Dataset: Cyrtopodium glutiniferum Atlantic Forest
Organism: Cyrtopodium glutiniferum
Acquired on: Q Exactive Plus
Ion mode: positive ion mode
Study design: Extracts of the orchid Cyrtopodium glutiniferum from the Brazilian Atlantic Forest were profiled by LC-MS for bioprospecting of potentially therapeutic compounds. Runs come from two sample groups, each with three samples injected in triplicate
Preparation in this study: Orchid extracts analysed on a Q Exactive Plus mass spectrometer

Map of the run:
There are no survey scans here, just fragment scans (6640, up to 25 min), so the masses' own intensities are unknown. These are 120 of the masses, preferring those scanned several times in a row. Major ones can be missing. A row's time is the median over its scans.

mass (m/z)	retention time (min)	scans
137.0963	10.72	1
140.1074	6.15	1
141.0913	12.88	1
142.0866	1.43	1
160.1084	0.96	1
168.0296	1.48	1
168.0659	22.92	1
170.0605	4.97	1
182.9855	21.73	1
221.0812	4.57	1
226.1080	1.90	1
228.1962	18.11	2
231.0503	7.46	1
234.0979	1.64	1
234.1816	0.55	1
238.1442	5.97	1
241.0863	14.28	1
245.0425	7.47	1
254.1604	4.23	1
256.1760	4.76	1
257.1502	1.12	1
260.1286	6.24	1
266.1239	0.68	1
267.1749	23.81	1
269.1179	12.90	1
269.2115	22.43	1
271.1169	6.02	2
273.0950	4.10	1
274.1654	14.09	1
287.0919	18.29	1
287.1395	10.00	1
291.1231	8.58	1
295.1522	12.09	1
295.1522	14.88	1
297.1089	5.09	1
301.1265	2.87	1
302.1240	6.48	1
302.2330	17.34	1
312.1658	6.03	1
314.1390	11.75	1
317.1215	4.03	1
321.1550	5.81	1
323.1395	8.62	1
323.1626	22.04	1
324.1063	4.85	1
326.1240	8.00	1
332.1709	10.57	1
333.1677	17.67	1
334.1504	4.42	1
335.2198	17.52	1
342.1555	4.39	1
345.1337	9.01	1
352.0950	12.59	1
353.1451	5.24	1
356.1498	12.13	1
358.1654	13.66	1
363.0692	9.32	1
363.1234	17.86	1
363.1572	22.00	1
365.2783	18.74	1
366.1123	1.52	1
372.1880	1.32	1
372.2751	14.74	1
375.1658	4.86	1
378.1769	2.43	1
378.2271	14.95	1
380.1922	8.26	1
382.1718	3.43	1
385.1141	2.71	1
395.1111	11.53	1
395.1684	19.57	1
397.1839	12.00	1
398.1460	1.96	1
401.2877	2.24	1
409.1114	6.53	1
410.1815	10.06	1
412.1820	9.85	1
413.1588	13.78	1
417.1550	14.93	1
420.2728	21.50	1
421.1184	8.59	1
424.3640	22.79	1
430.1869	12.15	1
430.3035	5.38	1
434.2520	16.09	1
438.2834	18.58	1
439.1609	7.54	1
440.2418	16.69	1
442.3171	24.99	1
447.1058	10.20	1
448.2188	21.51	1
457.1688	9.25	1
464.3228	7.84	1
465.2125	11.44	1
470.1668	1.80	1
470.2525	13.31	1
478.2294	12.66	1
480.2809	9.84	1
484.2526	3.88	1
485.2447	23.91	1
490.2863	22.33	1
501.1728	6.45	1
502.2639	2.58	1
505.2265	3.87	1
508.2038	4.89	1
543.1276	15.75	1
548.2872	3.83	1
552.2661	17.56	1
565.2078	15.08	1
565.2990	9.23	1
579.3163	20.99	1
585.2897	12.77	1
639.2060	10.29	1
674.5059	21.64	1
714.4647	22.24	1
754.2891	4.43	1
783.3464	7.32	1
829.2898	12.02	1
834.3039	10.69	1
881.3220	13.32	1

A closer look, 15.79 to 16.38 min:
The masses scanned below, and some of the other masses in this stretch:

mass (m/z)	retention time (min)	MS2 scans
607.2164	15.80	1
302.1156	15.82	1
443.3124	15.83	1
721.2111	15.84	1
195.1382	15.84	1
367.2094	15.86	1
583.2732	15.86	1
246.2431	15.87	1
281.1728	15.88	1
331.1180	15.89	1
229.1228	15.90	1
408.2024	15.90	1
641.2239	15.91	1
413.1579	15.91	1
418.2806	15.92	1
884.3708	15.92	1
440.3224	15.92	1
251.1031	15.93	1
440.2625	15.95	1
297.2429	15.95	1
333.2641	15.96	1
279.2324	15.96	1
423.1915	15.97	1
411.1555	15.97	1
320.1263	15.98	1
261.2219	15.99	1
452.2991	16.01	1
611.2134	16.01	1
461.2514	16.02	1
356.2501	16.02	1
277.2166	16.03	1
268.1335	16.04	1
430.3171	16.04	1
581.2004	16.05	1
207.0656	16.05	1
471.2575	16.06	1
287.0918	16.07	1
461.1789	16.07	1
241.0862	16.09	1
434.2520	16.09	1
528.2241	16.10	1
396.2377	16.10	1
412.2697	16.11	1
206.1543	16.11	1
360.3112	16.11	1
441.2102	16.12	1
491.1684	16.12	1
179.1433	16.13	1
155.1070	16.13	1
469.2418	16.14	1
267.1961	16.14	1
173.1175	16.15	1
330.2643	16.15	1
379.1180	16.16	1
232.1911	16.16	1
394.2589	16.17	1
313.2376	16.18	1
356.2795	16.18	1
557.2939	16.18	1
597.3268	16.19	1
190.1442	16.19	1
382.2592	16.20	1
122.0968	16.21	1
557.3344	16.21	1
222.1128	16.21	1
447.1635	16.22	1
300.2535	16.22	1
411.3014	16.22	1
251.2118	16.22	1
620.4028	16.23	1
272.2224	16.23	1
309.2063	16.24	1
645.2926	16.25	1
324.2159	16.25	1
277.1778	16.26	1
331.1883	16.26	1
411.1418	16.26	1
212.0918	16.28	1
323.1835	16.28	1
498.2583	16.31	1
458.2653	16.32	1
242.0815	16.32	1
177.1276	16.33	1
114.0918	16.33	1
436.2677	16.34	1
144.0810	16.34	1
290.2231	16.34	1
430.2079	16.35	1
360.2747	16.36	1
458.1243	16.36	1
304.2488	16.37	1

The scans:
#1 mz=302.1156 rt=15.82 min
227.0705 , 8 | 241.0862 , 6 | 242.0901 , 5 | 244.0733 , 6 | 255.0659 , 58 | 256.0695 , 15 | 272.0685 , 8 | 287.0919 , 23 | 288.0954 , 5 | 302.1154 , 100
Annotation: Reads as metal adduct ion.

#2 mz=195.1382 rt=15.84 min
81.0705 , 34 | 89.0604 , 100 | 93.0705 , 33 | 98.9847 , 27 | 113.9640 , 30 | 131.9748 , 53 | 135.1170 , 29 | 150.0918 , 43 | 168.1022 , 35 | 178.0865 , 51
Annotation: Ion formula C12H19O2+; adduct and structure open. May be an in-source fragment.

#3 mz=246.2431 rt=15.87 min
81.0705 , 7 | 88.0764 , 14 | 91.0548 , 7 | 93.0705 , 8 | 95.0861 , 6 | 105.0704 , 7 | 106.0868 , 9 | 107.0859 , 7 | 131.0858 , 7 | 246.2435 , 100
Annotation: Ion formula C14H32NO2+; adduct and structure open. This scan alone may not settle the call.

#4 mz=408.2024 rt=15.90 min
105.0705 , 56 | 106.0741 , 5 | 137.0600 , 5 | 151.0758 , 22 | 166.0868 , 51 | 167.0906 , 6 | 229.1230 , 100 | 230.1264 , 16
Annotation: Ion formula C21H30NO7+; adduct and structure open.
Peak formulas, by exact mass:
- 105.0705: C8H9+
- 137.0600: C8H9O2+
- 151.0758: C9H11O2+
- 166.0868: C9H12NO2+
- 229.1230: C15H17O2+

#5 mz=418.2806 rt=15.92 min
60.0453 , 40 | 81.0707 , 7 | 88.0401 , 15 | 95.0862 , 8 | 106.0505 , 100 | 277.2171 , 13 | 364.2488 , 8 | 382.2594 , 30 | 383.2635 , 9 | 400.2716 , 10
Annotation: Ion C21H40NO7+, likely [M+H]+ of C21H39NO7; structure open. Likely class: Carboxylic acids and derivatives.
Peak formulas, by exact mass:
- 60.0453: C2H6NO+
- 81.0707: C6H9+
- 88.0401: C3H6NO2+
- 95.0862: C7H11+
- 106.0505: C3H8NO3+
- 277.2171: C18H29O2+
- 400.2716: C21H38NO6+ loss of H2O

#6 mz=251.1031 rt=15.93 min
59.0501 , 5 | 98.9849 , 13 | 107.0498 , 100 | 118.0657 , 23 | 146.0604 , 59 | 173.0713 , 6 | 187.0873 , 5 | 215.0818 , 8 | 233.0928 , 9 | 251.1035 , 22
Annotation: Ion formula C12H15N2O4+; adduct and structure open.
Peak formulas, by exact mass:
- 59.0501: C3H7O+
- 107.0498: C7H7O+
- 118.0657: C8H8N+
- 146.0604: C9H8NO+
- 173.0713: C10H9N2O+ loss of C2H6O3
- 187.0873: C11H11N2O+ loss of CH2O2 + H2O
- 215.0818: C12H11N2O2+ loss of 2 H2O
- 233.0928: C12H13N2O3+ loss of H2O
- 251.1035: precursor

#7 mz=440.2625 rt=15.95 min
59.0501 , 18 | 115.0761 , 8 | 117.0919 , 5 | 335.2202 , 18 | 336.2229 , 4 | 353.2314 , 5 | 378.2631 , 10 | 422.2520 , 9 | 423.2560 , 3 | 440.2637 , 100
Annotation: Elutes with scan 5, and together they fit one molecule, C21H39NO7, as [M+H]+ there and [M+Na]+ here. The ion is then C21H39NNaO7+.
Peak formulas, by exact mass:
- 59.0501: C3H7O+
- 115.0761: C6H11O2+
- 117.0919: C6H13O2+
- 335.2202: C18H32NaO4+
- 353.2314: C18H34NaO5+ loss of C3H5NO2
- 378.2631: C20H37NNaO4+ loss of CH2O3
- 440.2637: precursor

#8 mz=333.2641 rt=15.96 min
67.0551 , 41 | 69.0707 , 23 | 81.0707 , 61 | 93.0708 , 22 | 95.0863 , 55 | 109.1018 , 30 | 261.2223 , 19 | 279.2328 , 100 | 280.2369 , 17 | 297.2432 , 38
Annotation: Level 3: related to the [M+H]+ ion of 13,14-dihydro Prostaglandin F1-alpha, CCCCCC(O)CCC1C(O)CC(O)C1CCCCCCC(=O)O, with -C2H2 (-26.0157 Da). Likely C18H36O5, observed as [M+H]+. Reads as C2H2 fewer. The link is tentative.
Peak formulas, by exact mass:
- 67.0551: C5H7+
- 69.0707: C5H9+
- 81.0707: C6H9+
- 93.0708: C7H9+
- 95.0863: C7H11+
- 109.1018: C8H13+
- 261.2223: C18H29O+
- 279.2328: C18H31O2+ loss of 3 H2O
- 297.2432: C18H33O3+ loss of 2 H2O

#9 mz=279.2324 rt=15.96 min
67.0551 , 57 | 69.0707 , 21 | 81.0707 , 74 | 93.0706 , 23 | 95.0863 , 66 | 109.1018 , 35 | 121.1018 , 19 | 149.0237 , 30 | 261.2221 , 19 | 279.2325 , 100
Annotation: Ion formula C18H31O2+; adduct and structure open. Likely class: Fatty Acyls.
Peak formulas, by exact mass:
- 67.0551: C5H7+
- 69.0707: C5H9+
- 81.0707: C6H9+
- 93.0706: C7H9+
- 95.0863: C7H11+
- 109.1018: C8H13+
- 121.1018: C9H13+
- 261.2221: C18H29O+ loss of H2O
- 279.2325: precursor

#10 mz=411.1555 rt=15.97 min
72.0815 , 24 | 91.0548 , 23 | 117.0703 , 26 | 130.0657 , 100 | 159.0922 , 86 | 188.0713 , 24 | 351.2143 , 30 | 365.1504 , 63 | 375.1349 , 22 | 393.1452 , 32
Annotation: Ion C22H23N2O6+, likely [M+H]+ of C22H22N2O6; structure open.
Candidates for C22H22N2O6 [M+H]+, with the chance of each:
- O=C(O)C(Cc1c[nH]c2ccccc12)NC(=O)C(Cc1ccccc1)C(O)C(=O)O (in silico): 0.10
- other: 0.90
Peak formulas, by exact mass:
- 72.0815: C4H10N+
- 91.0548: C7H7+
- 117.0703: C9H9+
- 130.0657: C9H8N+
- 159.0922: C10H11N2+
- 188.0713: C11H10NO2+
- 365.1504: C21H21N2O4+ loss of CH2O2
- 375.1349: C22H19N2O4+ loss of 2 H2O

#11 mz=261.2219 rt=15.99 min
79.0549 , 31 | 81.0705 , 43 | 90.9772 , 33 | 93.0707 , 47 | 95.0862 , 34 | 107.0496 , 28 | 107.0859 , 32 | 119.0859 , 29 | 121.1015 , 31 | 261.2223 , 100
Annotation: Ion formula C18H29O+; adduct and structure open.
Peak formulas, by exact mass:
- 79.0549: C6H7+
- 81.0705: C6H9+
- 93.0707: C7H9+
- 95.0862: C7H11+
- 107.0496: C7H7O+
- 107.0859: C8H11+
- 119.0859: C9H11+
- 121.1015: C9H13+
- 261.2223: precursor

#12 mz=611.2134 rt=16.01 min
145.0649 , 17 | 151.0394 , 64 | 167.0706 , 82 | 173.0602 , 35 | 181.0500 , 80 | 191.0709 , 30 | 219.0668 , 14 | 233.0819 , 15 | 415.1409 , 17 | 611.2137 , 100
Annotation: Ion formula C32H35O12+; adduct and structure open.
Peak formulas, by exact mass:
- 145.0649: C10H9O+
- 151.0394: C8H7O3+
- 167.0706: C9H11O3+
- 173.0602: C11H9O2+
- 181.0500: C9H9O4+
- 191.0709: C11H11O3+
- 219.0668: C12H11O4+
- 233.0819: C13H13O4+
- 415.1409: C22H23O8+
- 611.2137: precursor

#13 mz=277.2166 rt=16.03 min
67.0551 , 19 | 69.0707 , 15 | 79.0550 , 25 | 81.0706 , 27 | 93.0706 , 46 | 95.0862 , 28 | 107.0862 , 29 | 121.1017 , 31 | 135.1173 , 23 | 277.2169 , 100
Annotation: Ion formula C18H29O2+; adduct and structure open.
Peak formulas, by exact mass:
- 67.0551: C5H7+
- 69.0707: C5H9+
- 79.0550: C6H7+
- 81.0706: C6H9+
- 93.0706: C7H9+
- 95.0862: C7H11+
- 107.0862: C8H11+
- 121.1017: C9H13+
- 135.1173: C10H15+
- 277.2169: precursor

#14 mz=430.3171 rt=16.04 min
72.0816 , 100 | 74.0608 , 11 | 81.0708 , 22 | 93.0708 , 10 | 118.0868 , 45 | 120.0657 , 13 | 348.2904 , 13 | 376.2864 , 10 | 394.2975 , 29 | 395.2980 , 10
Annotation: Ion C23H44NO6+, likely [M+H]+ of C23H43NO6; structure open.
Peak formulas, by exact mass:
- 72.0816: C4H10N+
- 74.0608: C3H8NO+
- 81.0708: C6H9+
- 93.0708: C7H9+
- 118.0868: C5H12NO2+
- 120.0657: C4H10NO3+
- 376.2864: C23H38NO3+ loss of 3 H2O
- 394.2975: C23H40NO4+ loss of 2 H2O

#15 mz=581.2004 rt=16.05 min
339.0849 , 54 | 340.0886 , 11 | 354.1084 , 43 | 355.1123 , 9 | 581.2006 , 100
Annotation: Ion C29H34NaO11+, likely [M+Na]+ of C29H34O11; structure open.
Peak formulas, by exact mass:
- 339.0849: C17H16NaO6+
- 354.1084: C18H19NaO6+•
- 581.2006: precursor

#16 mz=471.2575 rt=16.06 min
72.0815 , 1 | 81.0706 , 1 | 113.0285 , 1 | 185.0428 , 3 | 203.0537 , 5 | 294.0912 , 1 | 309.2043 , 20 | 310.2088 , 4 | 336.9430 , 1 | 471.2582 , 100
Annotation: Ion C22H40NaO9+, likely [M+Na]+ of C22H40O9; structure open.
Peak formulas, by exact mass:
- 81.0706: C6H9+
- 185.0428: C6H10NaO5+
- 203.0537: C6H12NaO6+
- 309.2043: C16H30NaO4+
- 471.2582: precursor

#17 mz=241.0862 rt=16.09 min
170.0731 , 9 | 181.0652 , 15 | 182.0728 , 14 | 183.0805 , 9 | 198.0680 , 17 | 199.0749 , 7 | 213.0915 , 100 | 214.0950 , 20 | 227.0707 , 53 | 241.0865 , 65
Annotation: Ion formula C15H13O3+; adduct and structure open.
Peak formulas, by exact mass:
- 181.0652: C13H9O+ loss of C2H4O2
- 182.0728: C13H10O+•
- 183.0805: C13H11O+ loss of C2H2O2
- 198.0680: C13H10O2+•
- 213.0915: C14H13O2+ loss of CO
- 227.0707: C14H11O3+ loss of CH2
- 241.0865: precursor

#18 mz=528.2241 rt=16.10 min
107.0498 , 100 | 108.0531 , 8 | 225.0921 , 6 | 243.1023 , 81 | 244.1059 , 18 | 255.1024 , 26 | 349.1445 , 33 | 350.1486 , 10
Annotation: Ion C28H34NO9+, likely [M+NH4]+ of C28H30O9; structure open.
Peak formulas, by exact mass:
- 107.0498: C7H7O+
- 225.0921: C15H13O2+
- 243.1023: C15H15O3+
- 255.1024: C16H15O3+
- 349.1445: C22H21O4+

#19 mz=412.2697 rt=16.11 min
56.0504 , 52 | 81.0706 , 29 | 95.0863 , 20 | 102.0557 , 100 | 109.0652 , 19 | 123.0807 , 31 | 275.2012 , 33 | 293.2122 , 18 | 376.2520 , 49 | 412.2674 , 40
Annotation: Ion formula C22H38NO6+; adduct and structure open.
Peak formulas, by exact mass:
- 56.0504: C3H6N+
- 81.0706: C6H9+
- 95.0863: C7H11+
- 102.0557: C4H8NO2+
- 109.0652: C7H9O+
- 123.0807: C8H11O+
- 275.2012: C18H27O2+
- 293.2122: C18H29O3+
- 412.2674: precursor

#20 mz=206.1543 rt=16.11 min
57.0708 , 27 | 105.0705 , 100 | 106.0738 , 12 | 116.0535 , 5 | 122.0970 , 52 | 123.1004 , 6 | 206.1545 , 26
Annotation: Ion C13H20NO+, likely [M+H]+ of C13H19NO; structure open. Likely class: Fatty Acyls.
Candidates for C13H19NO [M+H]+, with the chance of each:
- N-(2-phenylethyl)pentanamide, CCCCC(=O)NCCc1ccccc1: 0.19
- 3-methyl-n-(2-phenylethyl)butanamide, CC(C)CC(=O)NCCc1ccccc1: 0.19
- 2-Methylbutyric acid 2-phenylethylamide, CCC(C)C(=O)NCCc1ccccc1: 0.03
- other: 0.59
Peak formulas, by exact mass:
- 57.0708: C4H9+
- 105.0705: C8H9+
- 122.0970: C8H12N+ loss of C5H8O
- 206.1545: precursor

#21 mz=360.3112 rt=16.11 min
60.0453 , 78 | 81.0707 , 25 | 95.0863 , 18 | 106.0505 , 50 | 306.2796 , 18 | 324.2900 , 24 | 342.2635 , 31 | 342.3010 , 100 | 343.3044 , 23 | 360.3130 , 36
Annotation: Ion C20H42NO4+, likely [M+H]+ of C20H41NO4; structure open.
Peak formulas, by exact mass:
- 60.0453: C2H6NO+
- 81.0707: C6H9+
- 95.0863: C7H11+
- 106.0505: C3H8NO3+
- 342.3010: C20H40NO3+ loss of H2O
- 360.3130: precursor

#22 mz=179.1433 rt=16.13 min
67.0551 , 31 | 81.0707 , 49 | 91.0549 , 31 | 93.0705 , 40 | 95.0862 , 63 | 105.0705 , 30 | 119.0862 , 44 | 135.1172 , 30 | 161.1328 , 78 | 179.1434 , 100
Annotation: Ion formula C12H19O+; adduct and structure open. May be an in-source fragment.
Peak formulas, by exact mass:
- 67.0551: C5H7+
- 81.0707: C6H9+ loss of C6H10O
- 91.0549: C7H7+ loss of C5H12O
- 93.0705: C7H9+ loss of C5H10O
- 95.0862: C7H11+ loss of C5H8O
- 105.0705: C8H9+ loss of C4H10O
- 119.0862: C9H11+ loss of C3H8O
- 135.1172: C10H15+ loss of C2H4O
- 161.1328: C12H17+ loss of H2O
- 179.1434: precursor

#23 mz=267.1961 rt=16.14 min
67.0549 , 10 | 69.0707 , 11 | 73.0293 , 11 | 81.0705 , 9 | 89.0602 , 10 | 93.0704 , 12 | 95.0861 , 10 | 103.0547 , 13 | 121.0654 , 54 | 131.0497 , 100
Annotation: Ion formula C16H27O3+; adduct and structure open.
Peak formulas, by exact mass:
- 67.0549: C5H7+
- 69.0707: C5H9+
- 73.0293: C3H5O2+
- 81.0705: C6H9+
- 93.0704: C7H9+
- 95.0861: C7H11+
- 103.0547: C8H7+
- 121.0654: C8H9O+
- 131.0497: C9H7O+

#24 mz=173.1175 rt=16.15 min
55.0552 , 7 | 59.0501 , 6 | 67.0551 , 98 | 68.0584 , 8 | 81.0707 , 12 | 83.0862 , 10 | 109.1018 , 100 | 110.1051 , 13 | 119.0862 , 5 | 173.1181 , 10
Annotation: Ion C9H17O3+, likely [M+H]+ of C9H16O3; structure open.
Candidates for C9H16O3 [M+H]+, with the chance of each:
- FA 9:1+1O, O=CCCCCCCCC(=O)O: 0.14
- other: 0.86
Peak formulas, by exact mass:
- 55.0552: C4H7+
- 59.0501: C3H7O+
- 67.0551: C5H7+
- 81.0707: C6H9+ loss of C3H8O3
- 83.0862: C6H11+ loss of C3H6O3
- 109.1018: C8H13+ loss of CH2O2 + H2O
- 119.0862: C9H11+ loss of 3 H2O
- 173.1181: precursor

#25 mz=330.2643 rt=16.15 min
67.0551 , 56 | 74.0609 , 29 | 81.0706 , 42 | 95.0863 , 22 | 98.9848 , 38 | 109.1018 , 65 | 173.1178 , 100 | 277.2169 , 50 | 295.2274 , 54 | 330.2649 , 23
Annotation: Ion formula C18H36NO4+; adduct and structure open.
Peak formulas, by exact mass:
- 67.0551: C5H7+
- 81.0706: C6H9+
- 95.0863: C7H11+
- 109.1018: C8H13+
- 173.1178: C9H17O3+
- 277.2169: C18H29O2+ loss of 2 H2O + NH3
- 295.2274: C18H31O3+ loss of H2O + NH3
- 330.2649: precursor

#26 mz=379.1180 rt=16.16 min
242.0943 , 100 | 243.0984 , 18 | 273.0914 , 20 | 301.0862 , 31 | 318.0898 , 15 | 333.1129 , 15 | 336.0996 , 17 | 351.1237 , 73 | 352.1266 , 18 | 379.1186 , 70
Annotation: Ion C22H19O6+, likely [M+H]+ of C22H18O6; structure open.
Peak formulas, by exact mass:
- 242.0943: C15H14O3+•
- 318.0898: C20H14O4+•
- 333.1129: C21H17O4+ loss of CH2O2
- 351.1237: C21H19O5+ loss of CO
- 379.1186: precursor

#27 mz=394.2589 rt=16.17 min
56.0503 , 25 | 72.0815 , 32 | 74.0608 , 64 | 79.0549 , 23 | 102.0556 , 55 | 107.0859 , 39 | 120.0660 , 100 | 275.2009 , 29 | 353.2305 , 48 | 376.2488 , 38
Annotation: Level 3: related to FA 18:3 amide of threonine, with +O -H2 (+13.9793 Da). Formula C22H35NO5, [M+H]+. The scaffold is a hypothesis.
Peak formulas, by exact mass:
- 56.0503: C3H6N+
- 72.0815: C4H10N+
- 74.0608: C3H8NO+
- 79.0549: C6H7+
- 102.0556: C4H8NO2+
- 107.0859: C8H11+
- 120.0660: C4H10NO3+

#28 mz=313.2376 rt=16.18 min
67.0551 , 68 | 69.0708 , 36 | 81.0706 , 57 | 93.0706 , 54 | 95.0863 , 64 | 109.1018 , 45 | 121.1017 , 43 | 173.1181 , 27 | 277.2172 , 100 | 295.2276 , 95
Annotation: Ion formula C18H33O4+; adduct and structure open.
Peak formulas, by exact mass:
- 67.0551: C5H7+
- 69.0708: C5H9+
- 81.0706: C6H9+
- 93.0706: C7H9+
- 95.0863: C7H11+
- 109.1018: C8H13+
- 121.1017: C9H13+
- 173.1181: C9H17O3+
- 277.2172: C18H29O2+ loss of 2 H2O
- 295.2276: C18H31O3+ loss of H2O

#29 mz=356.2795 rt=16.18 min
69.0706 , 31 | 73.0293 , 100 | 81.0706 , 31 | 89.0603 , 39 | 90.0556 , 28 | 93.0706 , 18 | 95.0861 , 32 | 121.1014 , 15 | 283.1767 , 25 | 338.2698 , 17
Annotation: Ion C20H38NO4+, likely [M+H]+ of C20H37NO4; structure open.
Peak formulas, by exact mass:
- 69.0706: C5H9+
- 73.0293: C3H5O2+
- 81.0706: C6H9+
- 90.0556: C3H8NO2+
- 93.0706: C7H9+
- 95.0861: C7H11+
- 121.1014: C9H13+
- 338.2698: C20H36NO3+ loss of H2O

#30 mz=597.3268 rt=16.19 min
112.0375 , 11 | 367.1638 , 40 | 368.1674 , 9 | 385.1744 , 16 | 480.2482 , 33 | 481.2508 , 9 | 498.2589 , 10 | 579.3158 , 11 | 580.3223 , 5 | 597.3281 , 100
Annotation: Ion C30H46N4NaO7+, likely [M+Na]+ of C30H46N4O7; structure open.
Peak formulas, by exact mass:
- 112.0375: C3H7NNaO2+
- 480.2482: C25H35N3NaO5+
- 498.2589: C25H37N3NaO6+ loss of C5H9NO
- 597.3281: precursor

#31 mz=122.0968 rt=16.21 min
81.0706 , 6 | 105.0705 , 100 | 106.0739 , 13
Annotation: Ion formula C8H12N+; adduct and structure open.
Peak formulas, by exact mass:
- 81.0706: C6H9+ loss of C2H3N
- 105.0705: C8H9+ loss of NH3

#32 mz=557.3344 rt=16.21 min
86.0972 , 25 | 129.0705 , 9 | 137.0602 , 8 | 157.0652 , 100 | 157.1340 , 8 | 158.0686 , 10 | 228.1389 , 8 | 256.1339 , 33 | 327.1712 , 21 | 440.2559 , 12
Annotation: Ion C30H45N4O6+, likely [M+H]+ of C30H44N4O6; structure open.
Peak formulas, by exact mass:
- 86.0972: C5H12N+
- 129.0705: C10H9+
- 137.0602: C8H9O2+
- 157.0652: C11H9O+
- 157.1340: C8H17N2O+
- 228.1389: C15H18NO+
- 256.1339: C16H18NO2+
- 327.1712: C19H23N2O3+
- 440.2559: C25H34N3O4+

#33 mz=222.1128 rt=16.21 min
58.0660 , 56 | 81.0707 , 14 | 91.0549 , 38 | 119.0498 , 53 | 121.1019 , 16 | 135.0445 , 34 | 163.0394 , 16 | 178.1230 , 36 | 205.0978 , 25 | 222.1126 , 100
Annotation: Ion formula C12H16NO3+; adduct and structure open.
Peak formulas, by exact mass:
- 58.0660: C3H8N+
- 81.0707: C6H9+
- 91.0549: C7H7+
- 119.0498: C8H7O+
- 121.1019: C9H13+
- 135.0445: C8H7O2+ loss of C4H9NO
- 163.0394: C9H7O3+ loss of C3H9N
- 178.1230: C11H16NO+ loss of CO2
- 222.1126: precursor

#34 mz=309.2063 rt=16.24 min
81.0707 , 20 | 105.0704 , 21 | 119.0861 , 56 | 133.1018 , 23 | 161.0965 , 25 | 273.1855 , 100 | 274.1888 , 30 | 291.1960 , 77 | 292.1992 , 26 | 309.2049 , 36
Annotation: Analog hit: FA 18:2;O3 | [M+H-H2O]+ | delta -2.0157 | -H2. That gives C18H29O4+. The link is tentative.
Peak formulas, by exact mass:
- 81.0707: C6H9+
- 105.0704: C8H9+
- 119.0861: C9H11+
- 133.1018: C10H13+
- 161.0965: C11H13O+
- 273.1855: C18H25O2+ loss of 2 H2O
- 291.1960: C18H27O3+ loss of H2O
- 309.2049: precursor

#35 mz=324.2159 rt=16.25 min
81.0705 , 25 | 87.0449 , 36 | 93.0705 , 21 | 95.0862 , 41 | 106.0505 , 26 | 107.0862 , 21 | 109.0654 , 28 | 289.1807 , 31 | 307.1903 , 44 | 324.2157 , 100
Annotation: Neutral losses: NH3 to 307.1903, H2O + NH3 to 289.1807. By mass alone: 109.0654 C7H9O+, 107.0862 C8H11+, 106.0505 C3H8NO3+, 95.0862 C7H11+, 93.0705 C7H9+, 87.0449 C4H7O2+, 81.0705 C6H9+.

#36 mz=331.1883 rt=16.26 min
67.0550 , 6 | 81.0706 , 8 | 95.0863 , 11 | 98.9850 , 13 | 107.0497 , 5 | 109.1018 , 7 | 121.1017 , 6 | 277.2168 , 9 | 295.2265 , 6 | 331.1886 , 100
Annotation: Ion formula C18H28NaO4+; adduct and structure open. This ion alone may not settle the call.
Peak formulas, by exact mass:
- 67.0550: C5H7+
- 81.0706: C6H9+
- 95.0863: C7H11+
- 107.0497: C7H7O+
- 109.1018: C8H13+
- 121.1017: C9H13+
- 331.1886: precursor

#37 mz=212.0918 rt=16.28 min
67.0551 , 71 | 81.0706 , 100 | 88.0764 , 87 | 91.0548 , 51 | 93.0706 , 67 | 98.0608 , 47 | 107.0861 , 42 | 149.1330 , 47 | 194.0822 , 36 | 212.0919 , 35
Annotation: Ion C10H14NO4+, likely [M+H]+ of C10H13NO4; structure open.
Peak formulas, by exact mass:
- 67.0551: C5H7+
- 81.0706: C6H9+
- 88.0764: C4H10NO+
- 91.0548: C7H7+
- 93.0706: C7H9+
- 98.0608: C5H8NO+
- 107.0861: C8H11+
- 194.0822: C10H12NO3+ loss of H2O
- 212.0919: precursor

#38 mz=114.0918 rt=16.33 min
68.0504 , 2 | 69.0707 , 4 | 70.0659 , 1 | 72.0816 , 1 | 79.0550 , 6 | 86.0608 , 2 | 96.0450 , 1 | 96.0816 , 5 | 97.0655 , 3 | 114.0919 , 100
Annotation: Ion C6H12NO+, likely [M+H]+ of C6H11NO; structure open.
Candidates for C6H11NO [M+H]+, with the chance of each:
- Caprolactam, OC1=NCCCCC1: 0.35
- other: 0.65
Peak formulas, by exact mass:
- 68.0504: C4H6N+ loss of C2H6O
- 69.0707: C5H9+ loss of CH3NO
- 70.0659: C4H8N+ loss of C2H4O
- 72.0816: C4H10N+ loss of C2H2O
- 79.0550: C6H7+ loss of H2O + NH3
- 86.0608: C4H8NO+ loss of C2H4
- 96.0816: C6H10N+ loss of H2O
- 97.0655: C6H9O+ loss of NH3
- 114.0919: precursor

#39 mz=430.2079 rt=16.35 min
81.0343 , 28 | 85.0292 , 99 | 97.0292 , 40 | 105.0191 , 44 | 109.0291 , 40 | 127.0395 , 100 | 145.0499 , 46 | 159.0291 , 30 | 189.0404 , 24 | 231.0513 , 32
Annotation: Ion C20H32NO9+, likely [M+NH4]+ of C20H28O9; structure open.
Peak formulas, by exact mass:
- 81.0343: C5H5O+
- 85.0292: C4H5O2+
- 97.0292: C5H5O2+
- 105.0191: C3H5O4+
- 109.0291: C6H5O2+
- 127.0395: C6H7O3+
- 145.0499: C6H9O4+
- 159.0291: C6H7O5+
- 189.0404: C7H9O6+
- 231.0513: C9H11O7+

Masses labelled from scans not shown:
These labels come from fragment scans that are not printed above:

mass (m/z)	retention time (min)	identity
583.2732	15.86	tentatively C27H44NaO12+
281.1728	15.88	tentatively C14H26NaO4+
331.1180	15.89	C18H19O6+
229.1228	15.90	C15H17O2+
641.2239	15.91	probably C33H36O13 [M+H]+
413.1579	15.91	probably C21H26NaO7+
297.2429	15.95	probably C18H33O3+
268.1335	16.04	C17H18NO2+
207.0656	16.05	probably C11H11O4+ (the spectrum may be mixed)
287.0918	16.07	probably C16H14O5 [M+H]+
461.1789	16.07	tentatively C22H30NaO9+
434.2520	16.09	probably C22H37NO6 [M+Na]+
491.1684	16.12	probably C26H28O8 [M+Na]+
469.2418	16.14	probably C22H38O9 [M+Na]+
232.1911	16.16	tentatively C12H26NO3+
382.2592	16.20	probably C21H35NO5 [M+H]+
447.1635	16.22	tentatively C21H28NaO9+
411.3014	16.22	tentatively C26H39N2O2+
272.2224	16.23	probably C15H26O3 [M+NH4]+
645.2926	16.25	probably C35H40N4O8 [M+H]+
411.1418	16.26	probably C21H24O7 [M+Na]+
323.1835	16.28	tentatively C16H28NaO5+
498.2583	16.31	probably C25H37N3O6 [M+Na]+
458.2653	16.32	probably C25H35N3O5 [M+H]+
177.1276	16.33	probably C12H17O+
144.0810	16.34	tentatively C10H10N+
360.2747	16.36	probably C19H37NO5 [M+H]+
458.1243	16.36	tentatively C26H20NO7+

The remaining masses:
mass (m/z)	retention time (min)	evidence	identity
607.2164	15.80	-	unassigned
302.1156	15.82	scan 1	probably a metal adduct ion
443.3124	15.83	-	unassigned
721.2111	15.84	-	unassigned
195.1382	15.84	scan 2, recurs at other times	probably C12H19O2+ (perhaps background, or a peak's tail)
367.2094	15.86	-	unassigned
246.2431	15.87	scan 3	probably C14H32NO2+
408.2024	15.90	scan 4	C21H30NO7+
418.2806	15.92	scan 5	probably C21H39NO7 [M+H]+
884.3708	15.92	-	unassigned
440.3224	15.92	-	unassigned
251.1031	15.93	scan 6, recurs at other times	C12H15N2O4+ (perhaps background, or a peak's tail)
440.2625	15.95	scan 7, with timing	probably [M+Na]+ of the molecule that gives 418.2806 (C21H39NO7)
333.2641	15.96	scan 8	probably C18H36O5 [M+H]+
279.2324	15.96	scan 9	C18H31O2+
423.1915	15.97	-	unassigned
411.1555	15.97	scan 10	probably C22H22N2O6 [M+H]+
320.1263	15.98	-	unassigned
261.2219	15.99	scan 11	C18H29O+
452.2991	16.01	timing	probably [M+Na]+ of the molecule that gives 430.3171 (C23H43NO6)
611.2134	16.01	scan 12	C32H35O12+
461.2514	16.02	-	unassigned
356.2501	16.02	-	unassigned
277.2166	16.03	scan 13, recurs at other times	C18H29O2+ (perhaps background, or a peak's tail)
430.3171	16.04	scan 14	probably C23H43NO6 [M+H]+
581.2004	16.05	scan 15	probably C29H34O11 [M+Na]+
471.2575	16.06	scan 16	probably C22H40O9 [M+Na]+
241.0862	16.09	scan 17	C15H13O3+
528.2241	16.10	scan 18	probably C28H30O9 [M+NH4]+
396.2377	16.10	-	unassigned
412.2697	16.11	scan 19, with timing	probably [M+H]+ of the molecule that gives 434.2520 (C22H37NO6)
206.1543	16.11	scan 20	probably C13H19NO [M+H]+
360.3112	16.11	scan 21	probably C20H41NO4 [M+H]+
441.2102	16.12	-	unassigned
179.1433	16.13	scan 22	C12H19O+
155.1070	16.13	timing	probably [M+H-H2O]+ of the molecule that gives 173.1175 (C9H16O3)
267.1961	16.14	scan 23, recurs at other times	C16H27O3+ (perhaps background, or a peak's tail)
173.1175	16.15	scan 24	probably C9H16O3 [M+H]+
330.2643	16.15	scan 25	C18H36NO4+
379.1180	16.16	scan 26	probably C22H18O6 [M+H]+
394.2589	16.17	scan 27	probably C22H35NO5 [M+H]+
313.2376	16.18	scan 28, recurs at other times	C18H33O4+ (perhaps background, or a peak's tail)
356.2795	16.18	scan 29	probably C20H37NO4 [M+H]+
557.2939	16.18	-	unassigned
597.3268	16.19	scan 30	probably C30H46N4O7 [M+Na]+
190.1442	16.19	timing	probably [M+NH4]+ of the molecule that gives 173.1175 (C9H16O3)
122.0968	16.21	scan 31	C8H12N+
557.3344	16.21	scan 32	probably C30H44N4O6 [M+H]+
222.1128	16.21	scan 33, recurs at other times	C12H16NO3+ (perhaps background, or a peak's tail)
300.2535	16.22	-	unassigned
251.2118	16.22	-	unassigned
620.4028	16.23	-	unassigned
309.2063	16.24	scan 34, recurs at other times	C18H29O4+ (perhaps background, or a peak's tail)
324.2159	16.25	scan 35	unassigned
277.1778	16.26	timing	probably [M+Na]+ of the molecule that gives 272.2224 (C15H26O3)
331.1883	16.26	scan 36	probably C18H28NaO4+
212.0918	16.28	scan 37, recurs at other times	probably C10H13NO4 [M+H]+ (perhaps background, or a peak's tail)
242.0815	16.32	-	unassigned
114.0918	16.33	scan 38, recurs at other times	probably C6H11NO [M+H]+ (perhaps background, or a peak's tail)
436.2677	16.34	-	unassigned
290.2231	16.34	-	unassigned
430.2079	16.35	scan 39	probably C20H28O9 [M+NH4]+
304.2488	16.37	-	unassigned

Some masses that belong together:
- At 15.92 min, 2 masses probably come from one molecule, C21H39NO7: 418.2806 [M+H]+ and 440.2625 [M+Na]+.
- At 16.04 min, 2 masses probably come from one molecule, C23H43NO6: 430.3171 [M+H]+ and 452.2991 [M+Na]+.
- At 16.09 min, 2 masses probably come from one molecule, C22H37NO6: 434.2520 [M+Na]+ and 412.2697 [M+H]+.
- At 16.15 min, 3 masses probably come from one molecule, C9H16O3: 173.1175 [M+H]+, 190.1442 [M+NH4]+ and 155.1070 [M+H-H2O]+.
- At 16.23 min, 2 masses probably come from one molecule, C15H26O3: 272.2224 [M+NH4]+ and 277.1778 [M+Na]+.